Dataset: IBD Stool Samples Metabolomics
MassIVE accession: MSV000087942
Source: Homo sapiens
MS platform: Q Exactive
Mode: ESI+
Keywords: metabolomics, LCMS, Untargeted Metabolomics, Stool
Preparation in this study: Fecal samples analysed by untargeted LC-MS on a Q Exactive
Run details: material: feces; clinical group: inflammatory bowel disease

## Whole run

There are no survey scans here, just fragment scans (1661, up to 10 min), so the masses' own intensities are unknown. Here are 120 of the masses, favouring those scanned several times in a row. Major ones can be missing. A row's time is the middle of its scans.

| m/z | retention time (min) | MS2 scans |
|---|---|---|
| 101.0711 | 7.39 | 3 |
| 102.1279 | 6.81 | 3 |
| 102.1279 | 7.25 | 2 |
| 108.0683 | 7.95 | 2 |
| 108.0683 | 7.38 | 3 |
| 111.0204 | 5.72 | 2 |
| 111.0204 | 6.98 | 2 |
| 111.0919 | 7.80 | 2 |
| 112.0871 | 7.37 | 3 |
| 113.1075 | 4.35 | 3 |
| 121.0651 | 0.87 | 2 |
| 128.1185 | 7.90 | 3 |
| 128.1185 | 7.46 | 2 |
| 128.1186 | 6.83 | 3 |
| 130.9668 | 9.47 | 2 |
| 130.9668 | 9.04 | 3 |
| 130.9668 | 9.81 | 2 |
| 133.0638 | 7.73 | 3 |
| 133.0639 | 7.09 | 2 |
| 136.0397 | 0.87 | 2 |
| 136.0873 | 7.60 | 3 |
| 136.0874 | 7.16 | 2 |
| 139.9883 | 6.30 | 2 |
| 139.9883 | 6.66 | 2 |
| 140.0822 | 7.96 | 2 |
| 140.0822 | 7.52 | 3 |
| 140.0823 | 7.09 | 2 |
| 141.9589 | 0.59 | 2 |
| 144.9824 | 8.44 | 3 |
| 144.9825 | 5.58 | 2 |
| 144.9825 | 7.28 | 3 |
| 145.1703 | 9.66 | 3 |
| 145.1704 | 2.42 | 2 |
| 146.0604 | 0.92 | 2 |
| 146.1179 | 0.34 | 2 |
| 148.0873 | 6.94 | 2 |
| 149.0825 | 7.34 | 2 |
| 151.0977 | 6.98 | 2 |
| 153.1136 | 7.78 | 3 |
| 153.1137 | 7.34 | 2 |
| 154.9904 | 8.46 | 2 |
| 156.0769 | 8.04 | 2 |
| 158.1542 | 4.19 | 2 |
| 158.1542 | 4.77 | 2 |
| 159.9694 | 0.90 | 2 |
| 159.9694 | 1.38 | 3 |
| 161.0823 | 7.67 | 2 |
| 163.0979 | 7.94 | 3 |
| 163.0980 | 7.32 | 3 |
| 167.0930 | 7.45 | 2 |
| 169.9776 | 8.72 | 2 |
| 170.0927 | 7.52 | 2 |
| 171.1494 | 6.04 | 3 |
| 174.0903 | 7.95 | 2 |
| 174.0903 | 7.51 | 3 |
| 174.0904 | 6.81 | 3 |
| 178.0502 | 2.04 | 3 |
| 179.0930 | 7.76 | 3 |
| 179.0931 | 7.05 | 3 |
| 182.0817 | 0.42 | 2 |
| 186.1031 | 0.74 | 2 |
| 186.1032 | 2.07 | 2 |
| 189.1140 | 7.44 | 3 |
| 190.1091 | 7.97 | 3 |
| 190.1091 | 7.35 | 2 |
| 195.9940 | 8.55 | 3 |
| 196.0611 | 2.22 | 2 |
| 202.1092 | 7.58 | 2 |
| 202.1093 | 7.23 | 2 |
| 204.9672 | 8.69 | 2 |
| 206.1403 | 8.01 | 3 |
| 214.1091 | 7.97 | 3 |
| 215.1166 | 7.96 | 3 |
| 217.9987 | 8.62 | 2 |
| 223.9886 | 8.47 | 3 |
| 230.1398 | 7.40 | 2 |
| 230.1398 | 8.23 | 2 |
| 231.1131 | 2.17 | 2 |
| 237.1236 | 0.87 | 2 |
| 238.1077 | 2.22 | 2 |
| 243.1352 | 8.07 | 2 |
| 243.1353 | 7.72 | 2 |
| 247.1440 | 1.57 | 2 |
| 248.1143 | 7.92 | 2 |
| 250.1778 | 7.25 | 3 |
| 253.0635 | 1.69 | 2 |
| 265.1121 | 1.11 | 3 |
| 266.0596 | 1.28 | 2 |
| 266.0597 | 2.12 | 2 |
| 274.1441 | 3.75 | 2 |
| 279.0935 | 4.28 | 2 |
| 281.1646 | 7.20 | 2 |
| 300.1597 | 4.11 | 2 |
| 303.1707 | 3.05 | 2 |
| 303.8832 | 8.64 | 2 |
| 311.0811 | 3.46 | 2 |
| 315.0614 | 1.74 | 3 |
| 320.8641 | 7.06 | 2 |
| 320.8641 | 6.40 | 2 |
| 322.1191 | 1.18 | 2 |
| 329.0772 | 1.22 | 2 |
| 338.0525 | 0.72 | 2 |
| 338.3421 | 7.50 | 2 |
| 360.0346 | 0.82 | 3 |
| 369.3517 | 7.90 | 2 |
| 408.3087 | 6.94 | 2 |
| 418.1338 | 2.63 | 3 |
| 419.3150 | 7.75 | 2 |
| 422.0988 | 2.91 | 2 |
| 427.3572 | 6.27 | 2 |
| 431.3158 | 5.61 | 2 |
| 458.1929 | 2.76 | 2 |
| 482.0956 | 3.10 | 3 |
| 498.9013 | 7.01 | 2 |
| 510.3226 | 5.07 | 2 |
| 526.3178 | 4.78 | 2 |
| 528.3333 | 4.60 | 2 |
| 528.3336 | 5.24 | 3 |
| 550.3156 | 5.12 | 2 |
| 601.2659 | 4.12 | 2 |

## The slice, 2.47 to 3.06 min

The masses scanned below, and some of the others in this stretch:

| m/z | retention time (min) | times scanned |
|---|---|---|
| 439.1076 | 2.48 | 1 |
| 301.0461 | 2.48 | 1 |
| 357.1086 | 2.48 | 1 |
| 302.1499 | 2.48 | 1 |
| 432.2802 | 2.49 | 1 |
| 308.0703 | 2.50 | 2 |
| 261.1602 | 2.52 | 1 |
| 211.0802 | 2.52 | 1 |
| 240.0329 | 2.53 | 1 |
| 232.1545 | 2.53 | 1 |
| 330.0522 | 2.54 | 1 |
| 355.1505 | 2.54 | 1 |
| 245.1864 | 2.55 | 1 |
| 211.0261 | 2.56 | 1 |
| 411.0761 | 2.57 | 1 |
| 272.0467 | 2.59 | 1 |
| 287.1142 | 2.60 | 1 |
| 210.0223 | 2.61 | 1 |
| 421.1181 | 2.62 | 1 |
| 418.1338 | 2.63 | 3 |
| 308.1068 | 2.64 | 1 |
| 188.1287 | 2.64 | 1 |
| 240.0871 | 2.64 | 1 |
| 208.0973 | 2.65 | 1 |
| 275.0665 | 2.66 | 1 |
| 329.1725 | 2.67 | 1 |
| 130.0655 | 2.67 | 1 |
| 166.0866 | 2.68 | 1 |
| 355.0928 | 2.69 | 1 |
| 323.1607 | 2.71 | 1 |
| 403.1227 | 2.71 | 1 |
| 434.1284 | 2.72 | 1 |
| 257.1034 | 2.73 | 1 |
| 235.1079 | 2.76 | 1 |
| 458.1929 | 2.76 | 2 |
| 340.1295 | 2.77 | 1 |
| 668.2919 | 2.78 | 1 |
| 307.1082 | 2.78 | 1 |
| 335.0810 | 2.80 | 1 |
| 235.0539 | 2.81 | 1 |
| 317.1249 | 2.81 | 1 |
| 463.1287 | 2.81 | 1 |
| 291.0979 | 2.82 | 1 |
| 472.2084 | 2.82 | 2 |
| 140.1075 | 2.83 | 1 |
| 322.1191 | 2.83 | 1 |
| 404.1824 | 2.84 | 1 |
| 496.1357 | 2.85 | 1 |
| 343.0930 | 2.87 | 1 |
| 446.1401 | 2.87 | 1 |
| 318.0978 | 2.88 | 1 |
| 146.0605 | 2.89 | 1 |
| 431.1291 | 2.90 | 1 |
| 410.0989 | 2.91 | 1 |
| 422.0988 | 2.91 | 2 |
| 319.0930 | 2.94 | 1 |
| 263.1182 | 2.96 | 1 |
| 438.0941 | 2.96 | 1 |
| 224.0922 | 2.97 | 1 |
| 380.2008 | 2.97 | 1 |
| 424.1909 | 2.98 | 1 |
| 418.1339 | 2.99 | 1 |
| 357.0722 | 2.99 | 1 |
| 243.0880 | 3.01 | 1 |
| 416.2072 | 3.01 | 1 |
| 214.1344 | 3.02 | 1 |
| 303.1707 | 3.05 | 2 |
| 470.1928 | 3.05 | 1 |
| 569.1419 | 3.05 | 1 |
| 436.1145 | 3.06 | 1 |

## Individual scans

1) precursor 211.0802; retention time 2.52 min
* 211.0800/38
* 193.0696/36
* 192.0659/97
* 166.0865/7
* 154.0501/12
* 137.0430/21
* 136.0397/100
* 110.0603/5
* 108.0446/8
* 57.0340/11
[M+H]+ of C10H11NO4; best candidate, uncertain: 2-hydroxy-5-(propanoylamino)benzoic acid, CCC(=O)Nc1ccc(O)c(C(=O)O)c1. (p = 0.67) Likely class: Benzene and substituted derivatives. The selected precursor is its M+1 isotope peak.

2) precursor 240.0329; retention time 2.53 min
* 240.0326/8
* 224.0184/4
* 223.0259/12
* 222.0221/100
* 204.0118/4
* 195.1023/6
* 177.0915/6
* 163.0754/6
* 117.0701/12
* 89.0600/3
Mass differences fit H2O to 222.0221. Formula candidates: C10H10NO4S+, score 0.72. If right, neutral C10H9NO4S, [M+H]+. If C10H10NO4S+: peaks explained: 222.0221 C10H8NO3S+, 204.0118 C10H6NO2S+, 117.0701 C9H9+. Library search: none.

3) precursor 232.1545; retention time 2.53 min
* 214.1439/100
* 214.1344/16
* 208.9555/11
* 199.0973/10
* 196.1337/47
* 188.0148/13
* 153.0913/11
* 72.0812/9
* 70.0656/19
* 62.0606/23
Composition C11H22NO4+; not identified further. (p = 1.00).
Assigned peaks:
  214.1439 = C11H20NO3+ loss of H2O
  196.1337 = C11H18NO2+ loss of 2 H2O
  153.0913 = C9H13O2+
  72.0812 = C4H10N+ loss of C7H12O4
  70.0656 = C4H8N+ loss of C7H14O4
  62.0606 = C2H8NO+ loss of C9H14O3

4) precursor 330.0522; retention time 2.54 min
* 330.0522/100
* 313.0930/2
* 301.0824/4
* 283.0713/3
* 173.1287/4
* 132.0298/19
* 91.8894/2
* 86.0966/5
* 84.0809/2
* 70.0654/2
C13H13N3NaO4S+; most likely C13H13N3O4S as [M+Na]+. No structure assigned. (p = 0.89). Likely class: Benzene and substituted derivatives. This ion alone may not settle the call.
Assigned peaks:
  330.0522 = C13H13N3NaO4S+ (precursor)
  132.0298 = C4H6NO4+ loss of C9H7N2NaS
  84.0809 = C5H10N+
  70.0654 = C4H8N+

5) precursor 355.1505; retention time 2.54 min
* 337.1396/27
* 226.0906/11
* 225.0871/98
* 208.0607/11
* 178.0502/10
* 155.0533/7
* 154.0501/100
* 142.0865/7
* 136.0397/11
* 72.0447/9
C16H23N2O7+; most likely C16H22N2O7 as [M+H]+. No structure assigned. (p = 0.98).
Assigned peaks:
  337.1396 = C16H21N2O6+ loss of H2O
  225.0871 = C10H13N2O4+ loss of C6H10O3
  208.0607 = C10H10NO4+ loss of C6H13NO3
  178.0502 = C9H8NO3+ loss of C7H15NO4
  154.0501 = C7H8NO3+
  142.0865 = C7H12NO2+
  136.0397 = C7H6NO2+
  72.0447 = C3H6NO+

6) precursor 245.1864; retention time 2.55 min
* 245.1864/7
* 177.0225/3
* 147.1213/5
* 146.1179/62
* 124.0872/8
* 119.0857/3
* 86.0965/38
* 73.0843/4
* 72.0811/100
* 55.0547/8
C12H25N2O3+; most likely C12H24N2O3 as [M+H]+. No structure assigned. (p = 0.98). Likely class: Carboxylic acids and derivatives.
Assigned peaks:
  245.1864 = C12H25N2O3+ (precursor)
  146.1179 = C7H16NO2+ loss of C5H9NO
  86.0965 = C5H12N+ loss of C7H13NO3
  72.0811 = C4H10N+ loss of C8H15NO3
  55.0547 = C4H7+ loss of C8H18N2O3

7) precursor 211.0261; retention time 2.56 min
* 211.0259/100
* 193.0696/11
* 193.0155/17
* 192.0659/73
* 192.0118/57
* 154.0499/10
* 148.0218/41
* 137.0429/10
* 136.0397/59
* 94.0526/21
Formula: undetermined. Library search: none.

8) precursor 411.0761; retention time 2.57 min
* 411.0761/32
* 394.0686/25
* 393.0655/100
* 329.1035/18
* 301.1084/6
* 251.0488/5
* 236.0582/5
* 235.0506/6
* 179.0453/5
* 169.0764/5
C19H15N4O5S+; most likely C19H14N4O5S as [M+H]+. No structure assigned. (p = 0.95).
Assigned peaks:
  411.0761 = C19H15N4O5S+ (precursor)
  393.0655 = C19H13N4O4S+ loss of H2O
  329.1035 = C19H13N4O2+ loss of H2O3S
  301.1084 = C18H13N4O+ loss of CH2O4S
  251.0488 = C11H11N2O3S+ loss of C8H4N2O2
  179.0453 = C8H7N2O3+

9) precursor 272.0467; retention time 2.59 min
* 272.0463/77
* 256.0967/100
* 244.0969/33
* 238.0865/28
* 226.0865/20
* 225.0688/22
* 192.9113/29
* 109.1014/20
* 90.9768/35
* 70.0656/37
Composition C11H11N3NaO2S+; not identified further. This ion alone may not settle the call. Some main peaks are unassigned, so the spectrum may be mixed.

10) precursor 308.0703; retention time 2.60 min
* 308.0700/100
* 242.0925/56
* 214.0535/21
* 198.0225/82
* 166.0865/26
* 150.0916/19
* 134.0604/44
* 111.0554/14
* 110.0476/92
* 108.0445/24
Elutes with scan 4, and together they fit one molecule, C13H13N3O4S, as [M+Na]+ there and [M+H]+ here. [M+H]+ of C13H13N3O4S; best candidate, uncertain: N-[4-[(3-hydroxy-2-pyridinyl)sulfamoyl]phenyl]acetamide, CC(=O)Nc1ccc(S(=O)(=O)Nc2ncccc2O)cc1. (p = 0.61). Likely class: Benzene and substituted derivatives.
Assigned peaks:
  308.0700 = C13H14N3O4S+ (precursor)
  242.0925 = C13H12N3O2+ loss of H2O2S
  214.0535 = C9H12NO3S+ loss of C4H2N2O
  198.0225 = C8H8NO3S+ loss of C5H6N2O
  166.0865 = C9H12NO2+ loss of C4H2N2O2S
  150.0916 = C9H12NO+ loss of C4H2N2O3S
  134.0604 = C8H8NO+ loss of C5H6N2O3S
  111.0554 = C5H7N2O+ loss of C8H7NO3S
  110.0476 = C5H6N2O+•
  108.0445 = C6H6NO+
Possible structures for C13H13N3O4S [M+H]+ (probability):
  N-[4-[(3-hydroxy-2-pyridinyl)sulfamoyl]phenyl]acetamide, CC(=O)Nc1ccc(S(=O)(=O)Nc2ncccc2O)cc1, p=61%
  N-[4-[(5-hydroxy-2-pyridinyl)sulfamoyl]phenyl]acetamide, CC(=O)Nc1ccc(S(=O)(=O)Nc2ccc(O)cn2)cc1, p=8%
  not listed, p=31%

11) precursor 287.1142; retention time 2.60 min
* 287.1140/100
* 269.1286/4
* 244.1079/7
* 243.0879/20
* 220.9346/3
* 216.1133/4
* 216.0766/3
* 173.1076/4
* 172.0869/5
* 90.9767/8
[M+H]+ of C14H14N4O3; best candidate, uncertain: 10-(2-hydroxyethyl)-7,8-dimethylbenzo[g]pteridine-2,4-dione, Cc1cc2nc3c(=O)[nH]c(=O)nc-3n(CCO)c2cc1C. (p = 0.70). Likely class: Pteridines and derivatives.
Assigned peaks:
  287.1140 = C14H15N4O3+ (precursor)
  244.1079 = C13H14N3O2+ loss of HNCO
  243.0879 = C12H11N4O2+ loss of C2H4O
  216.1133 = C12H14N3O+ loss of C2HNO2
  216.0766 = C11H10N3O2+ loss of C3H5NO
  173.1076 = C11H13N2+ loss of C3H2N2O3
  172.0869 = C10H10N3+ loss of C4H5NO3
Possible structures for C14H14N4O3 [M+H]+ (probability):
  10-(2-hydroxyethyl)-7,8-dimethylbenzo[g]pteridine-2,4-dione, Cc1cc2nc3c(=O)[nH]c(=O)nc-3n(CCO)c2cc1C, p=70%
  not listed, p=30%

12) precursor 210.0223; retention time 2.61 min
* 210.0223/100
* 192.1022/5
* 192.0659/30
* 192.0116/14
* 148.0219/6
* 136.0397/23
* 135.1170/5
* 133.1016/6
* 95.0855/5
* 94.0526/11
Tentative composition C9H8NO3S+. This scan alone may not settle the call.

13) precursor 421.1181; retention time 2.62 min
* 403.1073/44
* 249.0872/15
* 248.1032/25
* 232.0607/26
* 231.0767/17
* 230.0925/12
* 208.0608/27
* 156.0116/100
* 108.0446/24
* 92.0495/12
Tentative composition C18H21N4O6S+. (p = 0.70). Likely class: Benzene and substituted derivatives.
Assigned peaks:
  403.1073 = C18H19N4O5S+ loss of H2O
  249.0872 = C12H13N2O4+ loss of C6H8N2O2S
  248.1032 = C12H14N3O3+ loss of C6H7NO3S
  230.0925 = C12H12N3O2+ loss of C6H9NO4S
  208.0608 = C10H10NO4+
  156.0116 = C6H6NO2S+
  108.0446 = C6H6NO+
  92.0495 = C6H6N+

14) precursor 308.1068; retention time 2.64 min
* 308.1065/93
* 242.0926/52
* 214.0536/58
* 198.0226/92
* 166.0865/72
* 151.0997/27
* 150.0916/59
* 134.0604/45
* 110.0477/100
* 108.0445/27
Tentative composition C14H18N3O3S+. (p = 0.70).
Assigned peaks:
  308.1065 = C14H18N3O3S+ (precursor)
  242.0926 = C13H12N3O2+
  214.0536 = C9H12NO3S+ loss of C5H6N2
  198.0226 = C8H8NO3S+ loss of C6H10N2
  166.0865 = C9H12NO2+ loss of C5H6N2OS
  151.0997 = C9H13NO+•
  150.0916 = C9H12NO+ loss of C5H6N2O2S
  134.0604 = C8H8NO+ loss of C6H10N2O2S
  110.0477 = C5H6N2O+•
  108.0445 = C6H6NO+

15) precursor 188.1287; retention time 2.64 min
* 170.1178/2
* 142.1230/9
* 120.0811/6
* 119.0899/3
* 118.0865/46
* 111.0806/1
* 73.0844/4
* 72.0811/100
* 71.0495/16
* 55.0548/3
C9H18NO3+; most likely C9H17NO3 as [M+H]+. No structure assigned. (p = 0.98). Likely class: Carboxylic acids and derivatives.
Assigned peaks:
  142.1230 = C8H16NO+ loss of CH2O2
  120.0811 = C8H10N+
  118.0865 = C5H12NO2+ loss of C4H6O
  72.0811 = C4H10N+ loss of C5H8O3
  71.0495 = C4H7O+ loss of C5H11NO2
Possible structures for C9H17NO3 [M+H]+ (probability):
  2-(butanoylamino)pentanoic acid, CCCC(=O)NC(CCC)C(=O)O, p=6%
  3-methyl-2-(2-methylpropanoylamino)butanoic acid, CC(C)C(=O)NC(C(=O)O)C(C)C, p=6%
  Val-C4:0, CCCC(=O)NC(C(=O)O)C(C)C (in silico), p=4%
  not listed, p=84%

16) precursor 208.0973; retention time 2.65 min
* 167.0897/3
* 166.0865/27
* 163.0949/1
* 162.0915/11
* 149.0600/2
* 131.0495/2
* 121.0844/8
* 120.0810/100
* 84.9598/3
N-acetylphenylalanine, C11H13NO3, [M+H]+, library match (level 2). SMILES CC(=O)NC(Cc1ccccc1)C(=O)O. Compound class: Carboxylic acids and derivatives.
Assigned peaks:
  166.0865 = C9H12NO2+ loss of C2H2O
  162.0915 = C10H12NO+ loss of CH2O2
  149.0600 = C9H9O2+ loss of C2H5NO
  131.0495 = C9H7O+ loss of C2H7NO2
  120.0810 = C8H10N+ phenylalanine immonium

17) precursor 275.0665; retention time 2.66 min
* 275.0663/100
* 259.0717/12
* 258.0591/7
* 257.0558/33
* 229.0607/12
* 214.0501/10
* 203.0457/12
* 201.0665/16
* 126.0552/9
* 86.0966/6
Composition C13H11N2O5+; not identified further. (p = 0.98).
Assigned peaks:
  275.0663 = C13H11N2O5+ (precursor)
  257.0558 = C13H9N2O4+ loss of H2O
  229.0607 = C12H9N2O3+ loss of CH2O2
  214.0501 = C12H8NO3+ loss of CH3NO2
  203.0457 = C10H7N2O3+ loss of C3H4O2
  201.0665 = C11H9N2O2+ loss of C2H2O3

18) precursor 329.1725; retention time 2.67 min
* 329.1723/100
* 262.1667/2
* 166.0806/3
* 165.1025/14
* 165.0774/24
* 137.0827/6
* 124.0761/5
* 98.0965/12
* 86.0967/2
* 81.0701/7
[M+H]+ of C16H20N6O2; a weak lead is CC1CCN(C(=O)CC#N)CC1N(C)c1ncnc2c1CC(=O)N2 or something close to it. (p = 0.51). Likely class: Piperidines.
Assigned peaks:
  329.1723 = C16H21N6O2+ (precursor)
  262.1667 = C13H20N5O+ loss of C3HNO
  165.1025 = C9H13N2O+ loss of C7H8N4O
  165.0774 = C7H9N4O+ loss of C9H12N2O
  137.0827 = C6H9N4+ loss of C10H12N2O2
  124.0761 = C7H10NO+
  98.0965 = C6H12N+
  86.0967 = C5H12N+
  81.0701 = C6H9+
Possible structures for C16H20N6O2 [M+H]+ (probability):
  CC1CCN(C(=O)CC#N)CC1N(C)c1ncnc2c1CC(=O)N2, p=41%
  CC1CCN(C(=O)CC#N)CC1N(C)c1ncnc2c1C(=O)CN2, p=10%
  CC1CCN(C(=O)CC#N)CC1N(C)C1=NC=NOc2[nH]ccc21, p=6%
  not listed, p=43%

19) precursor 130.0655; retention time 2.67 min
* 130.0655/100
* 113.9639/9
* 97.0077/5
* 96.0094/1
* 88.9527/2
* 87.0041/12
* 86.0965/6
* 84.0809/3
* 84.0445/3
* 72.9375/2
Tentative composition C9H8N+. This ion alone may not settle the call.

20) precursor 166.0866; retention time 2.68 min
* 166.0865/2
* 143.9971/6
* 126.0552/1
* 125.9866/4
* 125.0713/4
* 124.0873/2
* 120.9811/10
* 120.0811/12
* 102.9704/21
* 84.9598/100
Composition C9H12NO2+; not identified further. Possibly formed in the source. Some main peaks are unassigned, so the spectrum may be mixed.

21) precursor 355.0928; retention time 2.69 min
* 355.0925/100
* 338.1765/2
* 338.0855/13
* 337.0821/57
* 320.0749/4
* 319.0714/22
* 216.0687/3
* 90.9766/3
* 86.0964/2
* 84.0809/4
Mass differences fit H2O to 337.0821, 2 H2O to 319.0714. Formula candidates: C18H15N2O6+, score 0.88. If right, neutral C18H14N2O6, [M+H]+. If C18H15N2O6+: fragment formulas: 337.0821 C18H13N2O5+, 319.0714 C18H11N2O4+. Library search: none.

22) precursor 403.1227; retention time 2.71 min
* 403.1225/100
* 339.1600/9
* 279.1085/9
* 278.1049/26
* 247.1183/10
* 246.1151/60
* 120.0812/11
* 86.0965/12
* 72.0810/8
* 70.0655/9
Small ions: 120.0812 C8H10N+, 86.0965 C5H12N+, 72.0810 C4H10N+, 70.0655 C4H8N+. Commonly read as 120.0812 (phenylalanine immonium), 86.0965 (leucine or isoleucine immonium), though other structures fit. Formula candidates: C22H19N4O2S+, score 0.47. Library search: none.

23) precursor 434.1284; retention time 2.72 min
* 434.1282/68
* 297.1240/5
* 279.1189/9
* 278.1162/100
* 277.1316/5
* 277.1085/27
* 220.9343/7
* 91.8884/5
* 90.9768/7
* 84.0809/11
Tentative composition C22H20N5O3S+. This scan alone may not settle the call. (p = 0.72).
Assigned peaks:
  434.1282 = C22H20N5O3S+ (precursor)
  297.1240 = C17H17N2O3+ loss of C5H3N3S
  278.1162 = C16H14N4O+•
  277.1085 = C16H13N4O+ loss of C6H7NO2S
  84.0809 = C5H10N+
Possible structures for C22H19N5O3S [M+H]+ (probability):
  O=C(Nc1nc2cccc(-c3ccc(S(=O)(=O)Cc4ccccn4)cc3)n2n1)C1CC1, p=6%
  Cc1nc(-c2ccc(NC(=O)c3ccc(S(=O)(=O)Nc4ccccc4)cc3)cc2)n[nH]1, p=4%
  not listed, p=90%

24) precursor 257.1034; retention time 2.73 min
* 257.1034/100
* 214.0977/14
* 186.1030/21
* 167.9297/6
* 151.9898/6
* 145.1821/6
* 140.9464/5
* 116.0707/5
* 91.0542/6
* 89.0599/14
Tentative composition C13H13N4O2+.

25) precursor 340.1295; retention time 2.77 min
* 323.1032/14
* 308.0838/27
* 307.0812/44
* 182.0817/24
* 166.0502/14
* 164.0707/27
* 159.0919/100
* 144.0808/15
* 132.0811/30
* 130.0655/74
C18H18N3O4+; most likely C18H17N3O4 as [M+H]+. No structure assigned. (p = 0.91).
Assigned peaks:
  323.1032 = C18H15N2O4+ loss of NH3
  182.0817 = C9H12NO3+ loss of C9H6N2O
  166.0502 = C8H8NO3+ loss of C10H10N2O
  164.0707 = C9H10NO2+ loss of C9H8N2O2
  159.0919 = C10H11N2+ loss of C8H7NO4
  144.0808 = C10H10N+ loss of C8H8N2O4
  132.0811 = C9H10N+
  130.0655 = C9H8N+
Possible structures for C18H17N3O4 [M+H]+ (probability):
  NC(Cc1c[nH]c2ccccc12)C(=O)Nc1ccc(O)c(C(=O)O)c1 (in silico), p=12%
  not listed, p=88%

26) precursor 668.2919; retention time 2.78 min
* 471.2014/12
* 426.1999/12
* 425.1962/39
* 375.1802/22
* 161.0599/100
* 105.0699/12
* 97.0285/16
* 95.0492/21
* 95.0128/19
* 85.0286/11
C32H46NO14+; most likely C32H42O14 as [M+NH4]+. No structure assigned. (p = 0.98).
Assigned peaks:
  471.2014 = C26H31O8+ loss of C6H15NO6
  425.1962 = C25H29O6+
  375.1802 = C21H27O6+
  161.0599 = C10H9O2+
  105.0699 = C8H9+
  97.0285 = C5H5O2+
  95.0492 = C6H7O+
  95.0128 = C5H3O2+
  85.0286 = C4H5O2+
Possible structures for C32H42O14 [M+NH4]+ (probability):
  CC1(C)OC2CC(=O)OCC23C1CC(=O)C1(C)C3CCC(C)(C(OC2OC(CO)C(O)C(O)C2O)c2ccoc2)C12OC2C(=O)O, p=47%
  Ichangin 4-glucoside, CC(C)(O)C1CC(=O)C2(C)C(CCC3(C)C(c4ccoc4)OC(=O)C4OC432)C12COC(=O)CC2OC1OC(CO)C(O)C(O)C1O, p=8%
  CC(C)(OC1OC(CO)C(O)C(O)C1O)C1CC(=O)C2(C)C(CCC3(C)C(c4ccoc4)OC(=O)C4OC432)C12COC(=O)CC2O, p=3%
  not listed, p=42%

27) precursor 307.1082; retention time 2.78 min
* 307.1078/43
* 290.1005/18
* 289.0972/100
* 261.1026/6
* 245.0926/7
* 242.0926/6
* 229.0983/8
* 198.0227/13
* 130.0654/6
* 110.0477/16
C18H15N2O3+; most likely C18H14N2O3 as [M+H]+. No structure assigned. (p = 0.80).
Assigned peaks:
  307.1078 = C18H15N2O3+ (precursor)
  289.0972 = C18H13N2O2+ loss of H2O
  261.1026 = C17H13N2O+ loss of CH2O2
  130.0654 = C9H8N+ loss of C9H7NO3
  110.0477 = C5H6N2O+•

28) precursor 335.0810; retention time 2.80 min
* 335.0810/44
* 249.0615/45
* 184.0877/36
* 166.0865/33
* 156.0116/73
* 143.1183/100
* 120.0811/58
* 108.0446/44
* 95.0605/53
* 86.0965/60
C14H15N4O4S+; most likely C14H14N4O4S as [M+H]+. No structure assigned. (p = 0.97).
Assigned peaks:
  335.0810 = C14H15N4O4S+ (precursor)
  249.0615 = C10H9N4O4+ loss of C4H6S
  184.0877 = C11H10N3+ loss of C3H5NO4S
  166.0865 = C9H12NO2+ loss of C5H3N3O2S
  156.0116 = C6H6NO2S+ loss of C8H9N3O2
  120.0811 = C8H10N+
  108.0446 = C6H6NO+
  95.0605 = C5H7N2+

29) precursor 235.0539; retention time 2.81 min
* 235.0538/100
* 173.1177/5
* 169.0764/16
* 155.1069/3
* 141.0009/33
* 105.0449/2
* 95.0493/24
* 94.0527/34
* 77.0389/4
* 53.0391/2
Likely N-pyridin-2-ylbenzenesulfonamide, O=S(=O)(Nc1ccccn1)c1ccccc1 (C11H10N2O2S, [M+H]+). (p = 0.74). Likely class: Benzene and substituted derivatives.
Assigned peaks:
  235.0538 = C11H11N2O2S+ (precursor)
  169.0764 = C11H9N2+ loss of H2O2S
  141.0009 = C6H5O2S+ loss of C5H6N2
  105.0449 = C6H5N2+ loss of C5H6O2S
  95.0493 = C6H7O+ loss of C5H4N2OS
  94.0527 = C5H6N2+•
  77.0389 = C6H5+ phenyl
  53.0391 = C4H5+ loss of C7H6N2O2S
Possible structures for C11H10N2O2S [M+H]+ (probability):
  N-pyridin-2-ylbenzenesulfonamide, O=S(=O)(Nc1ccccn1)c1ccccc1, p=74%
  1-(benzenesulfonyl)-3-methylidenepyrrol-2-imine, C=C1C=CN(S(=O)(=O)c2ccccc2)C1=N, p=4%
  not listed, p=22%

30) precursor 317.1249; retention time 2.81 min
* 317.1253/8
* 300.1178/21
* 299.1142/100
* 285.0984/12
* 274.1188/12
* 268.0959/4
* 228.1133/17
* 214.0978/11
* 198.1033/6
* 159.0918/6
C15H17N4O4+; most likely C15H16N4O4 as [M+H]+. No structure assigned. (p = 0.95). Likely class: Pteridines and derivatives.
Assigned peaks:
  317.1253 = C15H17N4O4+ (precursor)
  299.1142 = C15H15N4O3+ loss of H2O
  285.0984 = C14H13N4O3+ loss of CH4O
  274.1188 = C14H16N3O3+ loss of HNCO
  228.1133 = C13H14N3O+ loss of C2H3NO3
  214.0978 = C12H12N3O+ loss of C3H5NO3
  198.1033 = C12H12N3+ loss of C3H5NO4
  159.0918 = C10H11N2+ loss of C5H6N2O4

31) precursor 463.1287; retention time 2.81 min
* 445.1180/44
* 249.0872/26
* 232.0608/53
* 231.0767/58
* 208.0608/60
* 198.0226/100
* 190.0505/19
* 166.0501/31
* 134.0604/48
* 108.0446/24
C20H23N4O7S+; most likely C20H22N4O7S as [M+H]+. No structure assigned. (p = 0.77). Likely class: Benzene and substituted derivatives.
Assigned peaks:
  445.1180 = C20H21N4O6S+ loss of H2O
  249.0872 = C12H13N2O4+
  208.0608 = C10H10NO4+
  198.0226 = C8H8NO3S+
  190.0505 = C10H8NO3+
  166.0501 = C8H8NO3+
  134.0604 = C8H8NO+
  108.0446 = C6H6NO+

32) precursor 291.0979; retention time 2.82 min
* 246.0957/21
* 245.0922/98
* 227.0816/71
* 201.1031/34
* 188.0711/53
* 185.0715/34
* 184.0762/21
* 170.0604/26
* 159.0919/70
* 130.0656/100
[M+H]+ of C14H14N2O5; best candidate, uncertain: Malonyltryptophan, O=C(O)CC(=O)NC(Cc1c[nH]c2ccccc12)C(=O)O. (p = 0.66). Likely class: Carboxylic acids and derivatives.
Assigned peaks:
  245.0922 = C13H13N2O3+ loss of CH2O2
  227.0816 = C13H11N2O2+ loss of CH2O2 + H2O
  201.1031 = C12H13N2O+ loss of C2H2O4
  188.0711 = C11H10NO2+ loss of C3H5NO3
  185.0715 = C11H9N2O+ loss of C3H6O4
  184.0762 = C12H10NO+ loss of C2H5NO4
  170.0604 = C11H8NO+ loss of C3H7NO4
  159.0919 = C10H11N2+ loss of C4H4O5
  130.0656 = C9H8N+ loss of C5H7NO5
Possible structures for C14H14N2O5 [M+H]+ (probability):
  Malonyltryptophan, O=C(O)CC(=O)NC(Cc1c[nH]c2ccccc12)C(=O)O, p=66%
  not listed, p=34%

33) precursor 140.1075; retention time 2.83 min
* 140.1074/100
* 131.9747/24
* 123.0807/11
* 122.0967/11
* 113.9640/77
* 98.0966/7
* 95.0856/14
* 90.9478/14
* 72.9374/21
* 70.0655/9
Tentative composition C8H14NO+.

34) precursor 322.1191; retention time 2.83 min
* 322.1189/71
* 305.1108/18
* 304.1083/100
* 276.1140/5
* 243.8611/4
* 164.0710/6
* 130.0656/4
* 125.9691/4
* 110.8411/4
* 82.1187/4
C18H16N3O3+; most likely C18H15N3O3 as [M+H]+. No structure assigned. (p = 0.88).
Assigned peaks:
  322.1189 = C18H16N3O3+ (precursor)
  304.1083 = C18H14N3O2+ loss of H2O
  276.1140 = C17H14N3O+ loss of CH2O2
  164.0710 = C9H10NO2+ loss of C9H6N2O

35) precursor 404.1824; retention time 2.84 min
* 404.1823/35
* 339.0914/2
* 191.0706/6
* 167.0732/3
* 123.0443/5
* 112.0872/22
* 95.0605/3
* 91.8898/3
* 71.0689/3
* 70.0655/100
Tentative composition C20H26N3O6+. This ion alone may not settle the call. (p = 0.59).
Assigned peaks:
  404.1823 = C20H26N3O6+ (precursor)
  191.0706 = C11H11O3+
  123.0443 = C7H7O2+
  112.0872 = C5H10N3+
  70.0655 = C4H8N+

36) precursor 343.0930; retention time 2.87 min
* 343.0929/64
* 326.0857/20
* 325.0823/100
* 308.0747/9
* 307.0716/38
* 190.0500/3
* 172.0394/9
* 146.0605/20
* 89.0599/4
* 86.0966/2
C17H15N2O6+; most likely C17H14N2O6 as [M+H]+. No structure assigned. (p = 0.70).
Assigned peaks:
  343.0929 = C17H15N2O6+ (precursor)
  325.0823 = C17H13N2O5+ loss of H2O
  307.0716 = C17H11N2O4+ loss of 2 H2O
  172.0394 = C10H6NO2+ loss of C7H9NO4
  146.0605 = C9H8NO+ loss of C8H7NO5

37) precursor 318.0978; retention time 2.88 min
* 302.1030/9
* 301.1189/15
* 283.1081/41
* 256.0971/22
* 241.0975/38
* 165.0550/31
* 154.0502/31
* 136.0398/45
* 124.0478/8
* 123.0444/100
C16H16NO6+; most likely C16H15NO6 as [M+H]+. No structure assigned. This scan alone may not settle the call. (p = 0.82).
Assigned peaks:
  256.0971 = C15H14NO3+ loss of CH2O3
  165.0550 = C9H9O3+ loss of C7H7NO3
  154.0502 = C7H8NO3+ loss of C9H8O3
  136.0398 = C7H6NO2+ loss of C9H10O4
  123.0444 = C7H7O2+ loss of C9H9NO4
Possible structures for C16H15NO6 [M+H]+ (probability):
  O=C(CCc1ccc(O)c(O)c1)Nc1ccc(O)cc1C(=O)O, p=12%
  not listed, p=88%

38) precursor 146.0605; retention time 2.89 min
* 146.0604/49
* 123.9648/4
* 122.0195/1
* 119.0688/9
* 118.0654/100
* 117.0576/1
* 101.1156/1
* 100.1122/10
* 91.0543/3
Composition C9H8NO+; not identified further. (p = 1.00). Likely class: Indoles and derivatives.
Assigned peaks:
  146.0604 = C9H8NO+ (precursor)
  118.0654 = C8H8N+ loss of CO

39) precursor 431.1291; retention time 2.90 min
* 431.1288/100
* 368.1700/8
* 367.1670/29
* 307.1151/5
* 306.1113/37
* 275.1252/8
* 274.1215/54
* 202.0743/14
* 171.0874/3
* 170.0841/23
Tentative composition C22H19N6O2S+. (p = 0.57).
Assigned peaks:
  431.1288 = C22H19N6O2S+ (precursor)
  367.1670 = C22H19N6+ loss of O2S
  306.1113 = C17H14N4O2+•
  274.1215 = C17H14N4+•
  202.0743 = C11H10N2O2+•
  170.0841 = C11H10N2+•
Possible structures for C22H18N6O2S [M+H]+ (probability):
  O=S(=O)(Nc1ccccn1)c1ccc(N=Nc2ccc(Nc3ccncc3)cc2)cc1 (in silico), p=16%
  not listed, p=84%

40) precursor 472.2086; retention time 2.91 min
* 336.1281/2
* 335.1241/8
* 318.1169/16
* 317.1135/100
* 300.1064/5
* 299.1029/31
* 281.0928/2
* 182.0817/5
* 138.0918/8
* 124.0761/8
Tentative composition C24H30N3O7+. (p = 0.51).
Assigned peaks:
  335.1241 = C16H19N2O6+ loss of C8H11NO
  317.1135 = C16H17N2O5+ loss of C8H13NO2
  299.1029 = C16H15N2O4+ loss of C8H15NO3
  182.0817 = C9H12NO3+
  138.0918 = C8H12NO+
  124.0761 = C7H10NO+

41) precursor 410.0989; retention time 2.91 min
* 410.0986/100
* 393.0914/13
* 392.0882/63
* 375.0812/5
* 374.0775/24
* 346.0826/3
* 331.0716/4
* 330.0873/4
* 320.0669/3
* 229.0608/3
C20H16N3O7+; most likely C20H15N3O7 as [M+H]+. No structure assigned. (p = 0.96).
Assigned peaks:
  410.0986 = C20H16N3O7+ (precursor)
  392.0882 = C20H14N3O6+ loss of H2O
  374.0775 = C20H12N3O5+ loss of 2 H2O
  346.0826 = C19H12N3O4+ loss of CH2O2 + H2O
  331.0716 = C19H11N2O4+ loss of CH5NO3
  330.0873 = C19H12N3O3+ loss of CH4O4
  320.0669 = C17H10N3O4+ loss of C3H6O3
  229.0608 = C12H9N2O3+ loss of C8H7NO4

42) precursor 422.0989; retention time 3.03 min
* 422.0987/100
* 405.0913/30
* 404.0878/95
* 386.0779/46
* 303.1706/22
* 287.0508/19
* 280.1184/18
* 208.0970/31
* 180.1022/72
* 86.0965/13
Mass differences fit H2O to 404.0878, 2 H2O to 386.0779. Formula candidates: C21H16N3O7+, score 0.79. If right, neutral C21H15N3O7, [M+H]+. If C21H16N3O7+: assigned product ions: 404.0878 C21H14N3O6+, 386.0779 C21H12N3O5+. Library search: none.

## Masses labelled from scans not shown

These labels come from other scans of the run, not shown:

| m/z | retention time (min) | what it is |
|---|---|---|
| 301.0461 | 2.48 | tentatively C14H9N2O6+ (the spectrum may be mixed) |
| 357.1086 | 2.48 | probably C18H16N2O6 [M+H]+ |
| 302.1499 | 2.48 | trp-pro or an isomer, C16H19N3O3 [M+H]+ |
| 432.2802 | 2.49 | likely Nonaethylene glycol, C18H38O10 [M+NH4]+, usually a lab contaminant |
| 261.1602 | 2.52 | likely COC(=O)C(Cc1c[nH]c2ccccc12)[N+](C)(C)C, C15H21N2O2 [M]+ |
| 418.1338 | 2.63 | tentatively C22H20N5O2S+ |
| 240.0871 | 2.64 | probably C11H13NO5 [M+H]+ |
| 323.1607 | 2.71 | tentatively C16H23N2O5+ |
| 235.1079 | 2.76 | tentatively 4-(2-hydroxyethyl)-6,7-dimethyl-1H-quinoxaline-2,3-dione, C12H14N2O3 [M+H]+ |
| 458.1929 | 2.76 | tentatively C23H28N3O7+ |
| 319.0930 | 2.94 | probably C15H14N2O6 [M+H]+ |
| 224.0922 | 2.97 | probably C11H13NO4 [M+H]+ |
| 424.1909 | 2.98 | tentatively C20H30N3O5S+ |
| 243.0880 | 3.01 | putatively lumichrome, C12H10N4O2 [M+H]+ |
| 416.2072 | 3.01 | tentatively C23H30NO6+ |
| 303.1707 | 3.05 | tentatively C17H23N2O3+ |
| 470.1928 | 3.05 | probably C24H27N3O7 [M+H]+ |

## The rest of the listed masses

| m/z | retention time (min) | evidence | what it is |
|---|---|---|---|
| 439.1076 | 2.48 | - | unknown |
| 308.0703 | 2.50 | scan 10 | tentatively N-[4-[(3-hydroxy-2-pyridinyl)sulfamoyl]phenyl]acetamide, C13H13N3O4S [M+H]+ |
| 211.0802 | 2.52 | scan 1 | perhaps an isotope peak of C10H12NO4+ |
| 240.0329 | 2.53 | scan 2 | unknown |
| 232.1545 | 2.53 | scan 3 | C11H22NO4+ |
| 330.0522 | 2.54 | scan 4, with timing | probably [M+Na]+ of the molecule that gives 308.0703 (C13H13N3O4S) |
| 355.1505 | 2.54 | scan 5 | probably C16H22N2O7 [M+H]+ |
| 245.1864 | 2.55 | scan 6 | probably C12H24N2O3 [M+H]+ |
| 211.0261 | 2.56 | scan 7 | unknown |
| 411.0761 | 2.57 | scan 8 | probably C19H14N4O5S [M+H]+ |
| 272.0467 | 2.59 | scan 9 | probably C11H11N3NaO2S+ (the spectrum may be mixed) |
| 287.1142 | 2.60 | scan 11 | tentatively 10-(2-hydroxyethyl)-7,8-dimethylbenzo[g]pteridine-2,4-dione, C14H14N4O3 [M+H]+ |
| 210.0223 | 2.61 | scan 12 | tentatively C9H8NO3S+ |
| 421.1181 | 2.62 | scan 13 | tentatively C18H21N4O6S+ |
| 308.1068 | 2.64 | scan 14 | tentatively C14H18N3O3S+ |
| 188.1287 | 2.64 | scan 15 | probably C9H17NO3 [M+H]+ |
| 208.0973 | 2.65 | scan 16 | putatively N-acetylphenylalanine, C11H13NO3 [M+H]+ |
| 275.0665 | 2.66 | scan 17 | C13H11N2O5+ |
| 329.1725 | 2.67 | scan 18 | tentatively CC1CCN(C(=O)CC#N)CC1N(C)c1ncnc2c1CC(=O)N2 or an isomer, C16H20N6O2 [M+H]+ |
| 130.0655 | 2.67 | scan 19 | tentatively C9H8N+ |
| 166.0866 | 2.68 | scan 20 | probably C9H12NO2+ (the spectrum may be mixed) |
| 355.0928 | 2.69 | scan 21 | unknown |
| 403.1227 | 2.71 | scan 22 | unknown |
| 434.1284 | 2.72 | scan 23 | tentatively C22H20N5O3S+ |
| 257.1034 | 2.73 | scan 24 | tentatively C13H13N4O2+ |
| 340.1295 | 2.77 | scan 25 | probably C18H17N3O4 [M+H]+ |
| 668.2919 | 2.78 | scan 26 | probably C32H42O14 [M+NH4]+ |
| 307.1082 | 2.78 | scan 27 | probably C18H14N2O3 [M+H]+ |
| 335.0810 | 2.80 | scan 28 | probably C14H14N4O4S [M+H]+ |
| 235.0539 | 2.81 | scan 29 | likely N-pyridin-2-ylbenzenesulfonamide, C11H10N2O2S [M+H]+ |
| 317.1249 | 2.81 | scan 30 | probably C15H16N4O4 [M+H]+ |
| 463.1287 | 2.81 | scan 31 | probably C20H22N4O7S [M+H]+ |
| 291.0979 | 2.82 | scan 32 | tentatively Malonyltryptophan, C14H14N2O5 [M+H]+ |
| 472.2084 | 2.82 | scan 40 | tentatively C24H30N3O7+ |
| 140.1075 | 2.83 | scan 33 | tentatively C8H14NO+ |
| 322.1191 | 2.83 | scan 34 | probably C18H15N3O3 [M+H]+ |
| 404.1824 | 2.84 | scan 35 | tentatively C20H26N3O6+ |
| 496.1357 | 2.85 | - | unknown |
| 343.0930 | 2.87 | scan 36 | probably C17H14N2O6 [M+H]+ |
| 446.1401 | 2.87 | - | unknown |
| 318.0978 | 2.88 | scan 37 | probably C16H15NO6 [M+H]+ |
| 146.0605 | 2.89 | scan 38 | C9H8NO+ |
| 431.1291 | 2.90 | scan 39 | tentatively C22H19N6O2S+ |
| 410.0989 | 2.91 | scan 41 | probably C20H15N3O7 [M+H]+ |
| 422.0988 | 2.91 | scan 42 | unknown |
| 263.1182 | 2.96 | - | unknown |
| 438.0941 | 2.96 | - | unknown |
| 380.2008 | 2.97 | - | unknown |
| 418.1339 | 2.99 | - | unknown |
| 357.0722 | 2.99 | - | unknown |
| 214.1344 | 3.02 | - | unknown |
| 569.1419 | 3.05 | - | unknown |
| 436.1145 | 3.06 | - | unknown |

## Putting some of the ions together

- At 2.50 min, 2 masses probably come from one molecule, tentatively N-[4-[(3-hydroxy-2-pyridinyl)sulfamoyl]phenyl]acetamide (C13H13N3O4S): 308.0703 [M+H]+ and 330.0522 [M+Na]+.